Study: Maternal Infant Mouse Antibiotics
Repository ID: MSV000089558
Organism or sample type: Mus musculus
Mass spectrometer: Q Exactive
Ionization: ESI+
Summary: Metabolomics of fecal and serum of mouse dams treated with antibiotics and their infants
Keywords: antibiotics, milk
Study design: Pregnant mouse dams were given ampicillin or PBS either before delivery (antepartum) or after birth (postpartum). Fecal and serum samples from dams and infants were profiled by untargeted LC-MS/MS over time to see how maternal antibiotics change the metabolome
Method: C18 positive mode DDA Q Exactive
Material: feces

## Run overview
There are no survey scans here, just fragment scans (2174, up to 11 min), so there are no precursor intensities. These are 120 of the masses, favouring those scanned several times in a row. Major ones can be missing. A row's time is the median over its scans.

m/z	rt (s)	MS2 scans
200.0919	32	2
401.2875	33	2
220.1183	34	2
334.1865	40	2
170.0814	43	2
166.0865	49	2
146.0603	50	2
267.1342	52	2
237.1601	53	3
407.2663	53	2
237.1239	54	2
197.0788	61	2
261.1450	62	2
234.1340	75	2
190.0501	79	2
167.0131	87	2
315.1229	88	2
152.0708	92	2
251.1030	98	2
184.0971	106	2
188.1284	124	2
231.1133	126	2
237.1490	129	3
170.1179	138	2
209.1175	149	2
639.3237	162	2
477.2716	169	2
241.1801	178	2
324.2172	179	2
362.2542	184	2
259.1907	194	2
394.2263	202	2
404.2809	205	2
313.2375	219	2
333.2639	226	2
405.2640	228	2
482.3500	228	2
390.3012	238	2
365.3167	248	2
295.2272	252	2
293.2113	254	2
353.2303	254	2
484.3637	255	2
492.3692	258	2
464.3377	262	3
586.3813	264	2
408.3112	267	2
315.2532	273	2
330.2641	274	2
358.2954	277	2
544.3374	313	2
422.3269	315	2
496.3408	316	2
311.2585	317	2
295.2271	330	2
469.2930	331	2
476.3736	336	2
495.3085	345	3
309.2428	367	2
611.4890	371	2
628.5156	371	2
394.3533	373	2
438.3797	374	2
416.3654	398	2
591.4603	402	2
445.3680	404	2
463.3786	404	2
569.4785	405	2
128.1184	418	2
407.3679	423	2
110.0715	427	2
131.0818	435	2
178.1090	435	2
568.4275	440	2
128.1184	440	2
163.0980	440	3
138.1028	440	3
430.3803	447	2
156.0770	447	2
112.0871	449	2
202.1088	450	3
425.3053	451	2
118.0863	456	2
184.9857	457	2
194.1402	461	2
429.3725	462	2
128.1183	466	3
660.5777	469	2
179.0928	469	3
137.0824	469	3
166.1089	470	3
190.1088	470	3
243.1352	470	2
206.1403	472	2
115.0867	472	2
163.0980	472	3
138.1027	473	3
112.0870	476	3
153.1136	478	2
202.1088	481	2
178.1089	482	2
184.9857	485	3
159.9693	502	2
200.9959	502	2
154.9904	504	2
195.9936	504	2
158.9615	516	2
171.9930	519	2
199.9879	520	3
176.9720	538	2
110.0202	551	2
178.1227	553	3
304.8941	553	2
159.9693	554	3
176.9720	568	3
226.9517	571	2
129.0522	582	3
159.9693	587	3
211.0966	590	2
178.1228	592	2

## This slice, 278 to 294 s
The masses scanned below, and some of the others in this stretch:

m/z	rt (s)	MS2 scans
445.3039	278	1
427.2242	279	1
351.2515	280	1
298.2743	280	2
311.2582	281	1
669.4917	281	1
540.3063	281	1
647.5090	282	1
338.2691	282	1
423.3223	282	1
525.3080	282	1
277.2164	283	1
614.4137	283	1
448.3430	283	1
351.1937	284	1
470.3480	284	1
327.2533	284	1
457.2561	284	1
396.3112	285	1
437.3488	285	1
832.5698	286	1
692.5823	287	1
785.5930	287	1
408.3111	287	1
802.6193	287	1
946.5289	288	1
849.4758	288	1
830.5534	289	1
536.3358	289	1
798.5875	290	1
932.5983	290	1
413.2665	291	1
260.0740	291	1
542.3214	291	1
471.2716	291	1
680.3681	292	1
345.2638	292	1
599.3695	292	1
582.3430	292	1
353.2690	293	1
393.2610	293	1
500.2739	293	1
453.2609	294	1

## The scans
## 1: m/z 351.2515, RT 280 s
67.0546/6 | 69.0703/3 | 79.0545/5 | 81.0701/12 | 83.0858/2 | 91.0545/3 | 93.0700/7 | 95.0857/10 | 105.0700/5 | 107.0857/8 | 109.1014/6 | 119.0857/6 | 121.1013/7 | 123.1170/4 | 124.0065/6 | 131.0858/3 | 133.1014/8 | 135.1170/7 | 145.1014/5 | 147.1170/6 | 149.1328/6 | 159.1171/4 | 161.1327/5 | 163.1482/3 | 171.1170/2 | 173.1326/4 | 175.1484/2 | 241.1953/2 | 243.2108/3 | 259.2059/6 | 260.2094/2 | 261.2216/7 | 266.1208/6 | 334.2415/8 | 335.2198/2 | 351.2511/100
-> Ion C19H36NaO4+, likely [M+Na]+ of C19H36O4; structure open. Another ion of the same compound would help confirm this. (p = 0.81)

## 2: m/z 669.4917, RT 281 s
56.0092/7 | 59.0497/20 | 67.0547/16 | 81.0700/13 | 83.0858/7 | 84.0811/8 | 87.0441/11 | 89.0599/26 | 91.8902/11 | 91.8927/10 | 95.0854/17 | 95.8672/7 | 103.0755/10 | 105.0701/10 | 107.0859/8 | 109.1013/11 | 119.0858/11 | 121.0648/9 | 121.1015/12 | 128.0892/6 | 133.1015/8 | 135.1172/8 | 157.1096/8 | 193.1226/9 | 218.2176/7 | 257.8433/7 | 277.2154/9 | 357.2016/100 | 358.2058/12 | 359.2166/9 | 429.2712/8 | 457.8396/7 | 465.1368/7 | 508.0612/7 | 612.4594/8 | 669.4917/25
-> Ion C36H70NaO9+, likely [M+Na]+ of C36H70O9; structure open. Another ion of the same compound would help confirm this. (p = 0.89)

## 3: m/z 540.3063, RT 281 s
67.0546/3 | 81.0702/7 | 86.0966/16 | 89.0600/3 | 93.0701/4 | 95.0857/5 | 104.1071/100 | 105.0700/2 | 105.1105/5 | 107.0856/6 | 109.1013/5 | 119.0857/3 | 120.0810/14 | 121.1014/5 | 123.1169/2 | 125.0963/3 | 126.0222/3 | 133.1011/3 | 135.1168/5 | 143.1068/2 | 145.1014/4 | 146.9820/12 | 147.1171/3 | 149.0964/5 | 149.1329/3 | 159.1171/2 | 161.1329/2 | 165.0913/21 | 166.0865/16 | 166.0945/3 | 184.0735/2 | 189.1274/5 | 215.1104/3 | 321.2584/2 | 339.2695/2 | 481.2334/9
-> Assigned ions: 165.0913 C10H13O2+, 104.1071 C5H14NO+, 86.0966 C5H12N+. A weak lead: LPC 18:3, C26H48NO7P, [M+Na]+. (p = 0.50)

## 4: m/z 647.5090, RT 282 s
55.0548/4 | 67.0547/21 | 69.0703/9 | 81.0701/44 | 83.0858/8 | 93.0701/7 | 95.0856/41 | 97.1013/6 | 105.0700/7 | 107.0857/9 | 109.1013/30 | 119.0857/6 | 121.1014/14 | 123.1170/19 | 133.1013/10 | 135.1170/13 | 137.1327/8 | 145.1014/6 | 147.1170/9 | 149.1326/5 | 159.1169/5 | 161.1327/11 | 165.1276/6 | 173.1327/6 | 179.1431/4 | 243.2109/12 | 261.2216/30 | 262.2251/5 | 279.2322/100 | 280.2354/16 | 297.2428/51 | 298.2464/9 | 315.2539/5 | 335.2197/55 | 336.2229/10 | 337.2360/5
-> Appears at about the same time as scan 2, and the two masses fit one molecule, C36H70O9, as [M+Na]+ there and [M+H]+ here. The ion is then C36H71O9+.

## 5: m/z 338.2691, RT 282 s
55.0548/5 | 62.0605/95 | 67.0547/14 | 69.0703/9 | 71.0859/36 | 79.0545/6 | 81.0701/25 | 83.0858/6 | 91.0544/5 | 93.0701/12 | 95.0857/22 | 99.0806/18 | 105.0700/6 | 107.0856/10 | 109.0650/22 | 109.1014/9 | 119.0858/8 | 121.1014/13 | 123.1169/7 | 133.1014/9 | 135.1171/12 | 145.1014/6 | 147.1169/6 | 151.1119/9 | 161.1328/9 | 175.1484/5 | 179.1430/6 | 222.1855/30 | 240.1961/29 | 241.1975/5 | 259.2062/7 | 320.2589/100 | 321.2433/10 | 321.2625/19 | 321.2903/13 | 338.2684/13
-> Neutral losses: H2O to 320.2589. Assigned ions: 320.2589 C20H34NO2+, 222.1855 C14H24NO+, 71.0859 C5H11+, 62.0605 C2H8NO+. Probably NAE 18:3;O, C20H35NO3, as [M+H]+. (p = 0.80)

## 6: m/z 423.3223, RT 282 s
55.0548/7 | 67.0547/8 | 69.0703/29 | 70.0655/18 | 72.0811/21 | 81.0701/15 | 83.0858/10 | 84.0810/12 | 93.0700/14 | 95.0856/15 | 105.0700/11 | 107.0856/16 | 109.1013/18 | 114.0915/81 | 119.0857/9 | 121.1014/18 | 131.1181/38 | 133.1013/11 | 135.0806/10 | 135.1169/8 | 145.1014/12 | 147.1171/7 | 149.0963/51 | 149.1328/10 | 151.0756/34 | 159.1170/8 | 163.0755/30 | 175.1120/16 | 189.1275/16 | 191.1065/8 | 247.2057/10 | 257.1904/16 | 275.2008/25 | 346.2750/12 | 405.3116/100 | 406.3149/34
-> Fragments: 405.3116 C24H41N2O3+, 149.0963 C10H13O+, 131.1181 C6H15N2O+, 114.0915 C6H12NO+. The ion is C24H43N2O4+. (p = 0.92)

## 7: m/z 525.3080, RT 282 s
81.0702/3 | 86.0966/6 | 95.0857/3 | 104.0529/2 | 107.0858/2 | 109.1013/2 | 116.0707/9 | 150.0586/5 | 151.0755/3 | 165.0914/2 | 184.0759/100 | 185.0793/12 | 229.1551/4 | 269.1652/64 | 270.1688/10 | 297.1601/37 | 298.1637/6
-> By mass alone: 116.0707 C5H10NO2+, 86.0966 C5H12N+. Candidate ion formulas, none certain: C29H41N4O5+, score 0.27. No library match.

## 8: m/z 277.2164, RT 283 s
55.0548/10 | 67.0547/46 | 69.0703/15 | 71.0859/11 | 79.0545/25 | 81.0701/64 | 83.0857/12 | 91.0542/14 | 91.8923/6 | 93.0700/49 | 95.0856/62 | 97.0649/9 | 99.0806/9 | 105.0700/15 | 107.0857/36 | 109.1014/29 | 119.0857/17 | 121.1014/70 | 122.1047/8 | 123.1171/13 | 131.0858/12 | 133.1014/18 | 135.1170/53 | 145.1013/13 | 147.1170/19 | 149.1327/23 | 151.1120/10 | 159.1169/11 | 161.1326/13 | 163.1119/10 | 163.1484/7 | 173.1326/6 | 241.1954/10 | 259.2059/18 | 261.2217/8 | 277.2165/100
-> Peaks explained: 95.0856 C7H11+, 93.0700 C7H9+, 81.0701 C6H9+, 67.0547 C5H7+. The ion is C18H29O2+. (p = 1.00)

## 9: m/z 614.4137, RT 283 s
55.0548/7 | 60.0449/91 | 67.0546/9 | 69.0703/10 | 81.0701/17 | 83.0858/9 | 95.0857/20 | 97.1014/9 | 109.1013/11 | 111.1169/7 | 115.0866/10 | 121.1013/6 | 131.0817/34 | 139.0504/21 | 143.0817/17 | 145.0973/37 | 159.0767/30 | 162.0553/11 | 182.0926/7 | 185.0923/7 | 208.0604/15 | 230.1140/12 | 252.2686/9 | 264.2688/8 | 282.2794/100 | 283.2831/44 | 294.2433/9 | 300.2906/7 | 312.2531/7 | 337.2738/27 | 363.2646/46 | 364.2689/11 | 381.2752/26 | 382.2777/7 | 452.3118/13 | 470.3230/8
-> By mass alone: 159.0767 C6H11N2O3+, 145.0973 C6H13N2O2+, 139.0504 C6H7N2O2+, 131.0817 C5H11N2O2+, 60.0449 C2H6NO+. Candidate ion formulas, none certain: C30H56N5O8+, score 0.19. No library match.

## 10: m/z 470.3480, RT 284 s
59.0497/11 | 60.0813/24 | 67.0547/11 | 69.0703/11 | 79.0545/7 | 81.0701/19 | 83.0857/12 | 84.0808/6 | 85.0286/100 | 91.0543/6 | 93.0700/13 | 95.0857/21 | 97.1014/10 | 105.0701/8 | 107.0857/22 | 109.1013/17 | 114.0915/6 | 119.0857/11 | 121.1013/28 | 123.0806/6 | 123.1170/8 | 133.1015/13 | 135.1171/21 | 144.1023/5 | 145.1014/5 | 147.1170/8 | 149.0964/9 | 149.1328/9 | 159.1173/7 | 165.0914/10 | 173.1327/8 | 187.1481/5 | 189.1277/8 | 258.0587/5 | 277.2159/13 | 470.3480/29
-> [M+H]+ of CAR 19:2;O2, C26H47NO6 (rule-based lipid annotation). Only the carbons, unsaturation and extra oxygens of the chain are known.

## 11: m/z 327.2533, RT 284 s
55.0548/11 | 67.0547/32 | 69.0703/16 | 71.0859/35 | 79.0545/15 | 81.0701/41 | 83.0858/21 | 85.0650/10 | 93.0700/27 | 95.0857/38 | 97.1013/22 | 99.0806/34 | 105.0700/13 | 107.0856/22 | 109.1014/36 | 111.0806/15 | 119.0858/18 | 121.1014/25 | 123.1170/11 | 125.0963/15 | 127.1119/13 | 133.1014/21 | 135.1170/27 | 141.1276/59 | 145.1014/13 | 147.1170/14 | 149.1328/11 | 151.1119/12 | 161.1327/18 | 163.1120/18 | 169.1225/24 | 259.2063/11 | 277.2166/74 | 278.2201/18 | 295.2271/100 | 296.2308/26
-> Assigned ions: 295.2271 C18H31O3+, 277.2166 C18H29O2+, 95.0857 C7H11+, 81.0701 C6H9+. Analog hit: FA 18:1;O methyl ester | [M+H-H2O]+ | delta +31.9898 | +O2. (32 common, 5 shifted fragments) Ion formula C19H35O4+. Suggests two more oxygens. The formula is firmer than the structure.

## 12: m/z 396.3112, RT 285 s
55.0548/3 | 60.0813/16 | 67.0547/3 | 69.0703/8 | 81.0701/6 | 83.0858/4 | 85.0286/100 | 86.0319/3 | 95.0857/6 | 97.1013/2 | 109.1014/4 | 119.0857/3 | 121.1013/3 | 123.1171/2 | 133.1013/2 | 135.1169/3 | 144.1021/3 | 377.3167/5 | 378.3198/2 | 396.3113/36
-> Assigned ions: 85.0286 C4H5O2+, 60.0813 C3H10N+. The ion is C23H42NO4+. (p = 1.00) Likely class: Fatty Acyls.

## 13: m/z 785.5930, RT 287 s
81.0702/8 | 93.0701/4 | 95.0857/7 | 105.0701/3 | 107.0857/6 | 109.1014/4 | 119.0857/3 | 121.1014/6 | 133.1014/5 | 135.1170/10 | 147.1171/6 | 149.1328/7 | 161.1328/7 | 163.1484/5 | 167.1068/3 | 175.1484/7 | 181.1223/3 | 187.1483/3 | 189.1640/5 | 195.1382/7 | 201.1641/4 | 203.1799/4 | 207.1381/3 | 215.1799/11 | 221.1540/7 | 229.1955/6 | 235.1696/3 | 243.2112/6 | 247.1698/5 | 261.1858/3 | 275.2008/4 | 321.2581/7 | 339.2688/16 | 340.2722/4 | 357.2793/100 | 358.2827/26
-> Assigned product ions: 357.2793 C24H37O2+, 339.2688 C24H35O+. The ion is C48H81O8+. (p = 1.00)

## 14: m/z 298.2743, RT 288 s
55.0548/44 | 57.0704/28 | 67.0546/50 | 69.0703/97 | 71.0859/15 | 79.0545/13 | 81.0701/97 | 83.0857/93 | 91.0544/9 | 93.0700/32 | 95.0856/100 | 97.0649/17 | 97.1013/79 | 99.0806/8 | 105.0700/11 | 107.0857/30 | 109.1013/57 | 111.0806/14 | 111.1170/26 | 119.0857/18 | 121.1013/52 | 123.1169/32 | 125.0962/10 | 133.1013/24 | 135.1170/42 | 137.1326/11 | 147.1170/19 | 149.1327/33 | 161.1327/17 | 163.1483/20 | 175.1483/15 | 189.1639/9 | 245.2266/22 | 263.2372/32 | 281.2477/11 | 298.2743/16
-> Assigned product ions: 95.0856 C7H11+, 83.0857 C6H11+, 81.0701 C6H9+, 69.0703 C5H9+. The ion is C18H36NO2+. (p = 1.00)

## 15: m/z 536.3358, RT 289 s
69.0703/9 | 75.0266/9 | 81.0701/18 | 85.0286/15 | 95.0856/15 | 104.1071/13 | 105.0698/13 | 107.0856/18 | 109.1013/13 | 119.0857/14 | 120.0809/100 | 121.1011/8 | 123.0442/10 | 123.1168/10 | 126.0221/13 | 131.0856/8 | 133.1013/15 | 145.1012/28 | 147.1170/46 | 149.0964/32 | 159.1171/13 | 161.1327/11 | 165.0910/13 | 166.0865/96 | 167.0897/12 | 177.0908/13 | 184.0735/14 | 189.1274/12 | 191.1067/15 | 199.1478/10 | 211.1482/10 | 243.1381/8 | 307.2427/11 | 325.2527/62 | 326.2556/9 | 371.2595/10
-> Candidate ion formulas, none certain: C26H51NO8P+, score 0.79. If right, neutral C26H50NO8P, [M+H]+. Under C26H51NO8P+: fragment formulas: 325.2527 C23H33O+, 166.0865 C9H12NO2+, 149.0964 C10H13O+, 147.1170 C11H15+, 145.1012 C11H13+, 120.0809 C8H10N+. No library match. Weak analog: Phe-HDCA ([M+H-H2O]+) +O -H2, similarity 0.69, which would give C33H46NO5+.

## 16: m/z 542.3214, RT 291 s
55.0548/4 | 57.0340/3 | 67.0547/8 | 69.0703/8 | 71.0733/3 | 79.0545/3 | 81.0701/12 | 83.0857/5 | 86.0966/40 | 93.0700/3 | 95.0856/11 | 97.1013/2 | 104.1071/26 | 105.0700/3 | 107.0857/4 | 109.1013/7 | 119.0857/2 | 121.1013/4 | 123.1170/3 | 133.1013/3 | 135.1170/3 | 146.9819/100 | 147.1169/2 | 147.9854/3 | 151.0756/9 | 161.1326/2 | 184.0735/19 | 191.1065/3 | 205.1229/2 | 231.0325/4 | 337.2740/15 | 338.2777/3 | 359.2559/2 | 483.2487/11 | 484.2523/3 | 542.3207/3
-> Fragments: 146.9819 C2H5NaO4P+, 104.1071 C5H14NO+, 86.0966 C5H12N+. Ion C26H50NNaO7P+, likely [M+Na]+ of C26H50NO7P; structure open. (p = 0.95)

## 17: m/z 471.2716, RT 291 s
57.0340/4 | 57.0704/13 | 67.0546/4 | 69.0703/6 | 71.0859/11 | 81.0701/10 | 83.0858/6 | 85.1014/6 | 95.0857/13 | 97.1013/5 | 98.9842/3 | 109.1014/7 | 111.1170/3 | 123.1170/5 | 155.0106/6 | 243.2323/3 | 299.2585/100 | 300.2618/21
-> Assigned product ions: 299.2585 C18H35O3+, 95.0857 C7H11+, 71.0859 C5H11+, 57.0704 C4H9+. [M+H]+ of LPG 15:0, C21H43O9P. (p = 0.93)

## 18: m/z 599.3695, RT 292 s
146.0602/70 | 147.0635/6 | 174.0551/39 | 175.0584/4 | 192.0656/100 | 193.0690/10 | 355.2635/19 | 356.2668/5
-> Peaks explained: 355.2635 C24H35O2+, 192.0656 C10H10NO3+, 174.0551 C10H8NO2+, 146.0602 C9H8NO+. Ion C34H51N2O7+, likely [M+NH4]+ of C34H47NO7; structure open. (p = 0.98). Likely class: Steroids and steroid derivatives.
Chance of each structure for C34H47NO7 [M+NH4]+: CC(CCC(=O)O)C1CCC2C3C(O)CC4CC(OC(=O)CC5C(=O)Nc6ccccc65)CCC4(C)C3CC(O)C12C (in silico) (0.15); not listed (0.85)

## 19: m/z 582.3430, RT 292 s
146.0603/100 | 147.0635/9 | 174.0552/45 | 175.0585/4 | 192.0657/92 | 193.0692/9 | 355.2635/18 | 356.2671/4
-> Appears at about the same time as scan 18, and together they fit one molecule, C34H47NO7, as [M+NH4]+ there and [M+H]+ here. That would make the ion C34H48NO7+.
Chance of each structure for C34H47NO7 [M+H]+: CC(CCC(=O)O)C1CCC2C3C(O)CC4CC(OC(=O)CC5C(=O)Nc6ccccc65)CCC4(C)C3CC(O)C12C (in silico) (0.17); not listed (0.83)

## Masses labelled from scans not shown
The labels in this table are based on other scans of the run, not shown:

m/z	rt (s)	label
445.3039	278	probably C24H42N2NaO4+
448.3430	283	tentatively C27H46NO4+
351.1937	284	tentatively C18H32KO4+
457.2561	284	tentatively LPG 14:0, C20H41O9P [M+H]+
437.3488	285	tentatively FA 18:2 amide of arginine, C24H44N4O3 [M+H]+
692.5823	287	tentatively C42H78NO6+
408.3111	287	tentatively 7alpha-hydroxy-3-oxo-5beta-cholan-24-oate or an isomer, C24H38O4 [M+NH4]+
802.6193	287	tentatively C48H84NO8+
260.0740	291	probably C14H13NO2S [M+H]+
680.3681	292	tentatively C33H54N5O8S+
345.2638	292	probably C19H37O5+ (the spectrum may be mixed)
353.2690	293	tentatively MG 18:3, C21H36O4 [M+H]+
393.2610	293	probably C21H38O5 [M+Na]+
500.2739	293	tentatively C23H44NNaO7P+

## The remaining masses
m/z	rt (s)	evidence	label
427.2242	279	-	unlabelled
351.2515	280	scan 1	probably C19H36O4 [M+Na]+
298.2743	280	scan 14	C18H36NO2+
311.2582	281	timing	probably [M+H-H2O]+ of the molecule that gives 351.2515 (C19H36O4)
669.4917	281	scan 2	probably C36H70O9 [M+Na]+
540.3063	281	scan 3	tentatively LPC 18:3, C26H48NO7P [M+Na]+
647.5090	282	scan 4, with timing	probably [M+H]+ of the molecule that gives 669.4917 (C36H70O9)
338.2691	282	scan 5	likely NAE 18:3;O, C20H35NO3 [M+H]+
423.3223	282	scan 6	C24H43N2O4+
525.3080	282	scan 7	unlabelled
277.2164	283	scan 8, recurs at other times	C18H29O2+ (perhaps background, or a peak's tail)
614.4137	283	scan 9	unlabelled
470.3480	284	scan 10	CAR 19:2;O2, C26H47NO6 [M+H]+
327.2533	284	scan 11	C19H35O4+
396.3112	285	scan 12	C23H42NO4+
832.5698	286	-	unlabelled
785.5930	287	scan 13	C48H81O8+
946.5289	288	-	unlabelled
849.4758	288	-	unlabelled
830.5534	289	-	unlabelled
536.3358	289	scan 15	unlabelled
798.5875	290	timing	probably [2M+NH4]+ of the molecule that gives 408.3111 (tentatively 7alpha-hydroxy-3-oxo-5beta-cholan-24-oate or an isomer)
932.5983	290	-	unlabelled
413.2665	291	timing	probably [M+Na]+ of the molecule that gives 408.3111 (tentatively 7alpha-hydroxy-3-oxo-5beta-cholan-24-oate or an isomer)
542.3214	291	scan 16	probably C26H50NO7P [M+Na]+
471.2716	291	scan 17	LPG 15:0, C21H43O9P [M+H]+
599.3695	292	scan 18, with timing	probably [M+NH4]+ of the molecule that gives 582.3430 (C34H47NO7)
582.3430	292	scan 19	probably C34H47NO7 [M+H]+
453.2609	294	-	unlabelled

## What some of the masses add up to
- At 280 s, 2 masses probably come from one molecule, C19H36O4: 351.2515 [M+Na]+ and 311.2582 [M+H-H2O]+.
- At 281 s, 2 masses probably come from one molecule, C36H70O9: 669.4917 [M+Na]+ and 647.5090 [M+H]+.
- At 287 s, 3 masses probably come from one molecule, tentatively 7alpha-hydroxy-3-oxo-5beta-cholan-24-oate or an isomer (C24H38O4): 408.3111 [M+NH4]+, 413.2665 [M+Na]+ and 798.5875 [2M+NH4]+.
- At 292 s, 2 masses probably come from one molecule, C34H47NO7: 582.3430 [M+H]+ and 599.3695 [M+NH4]+.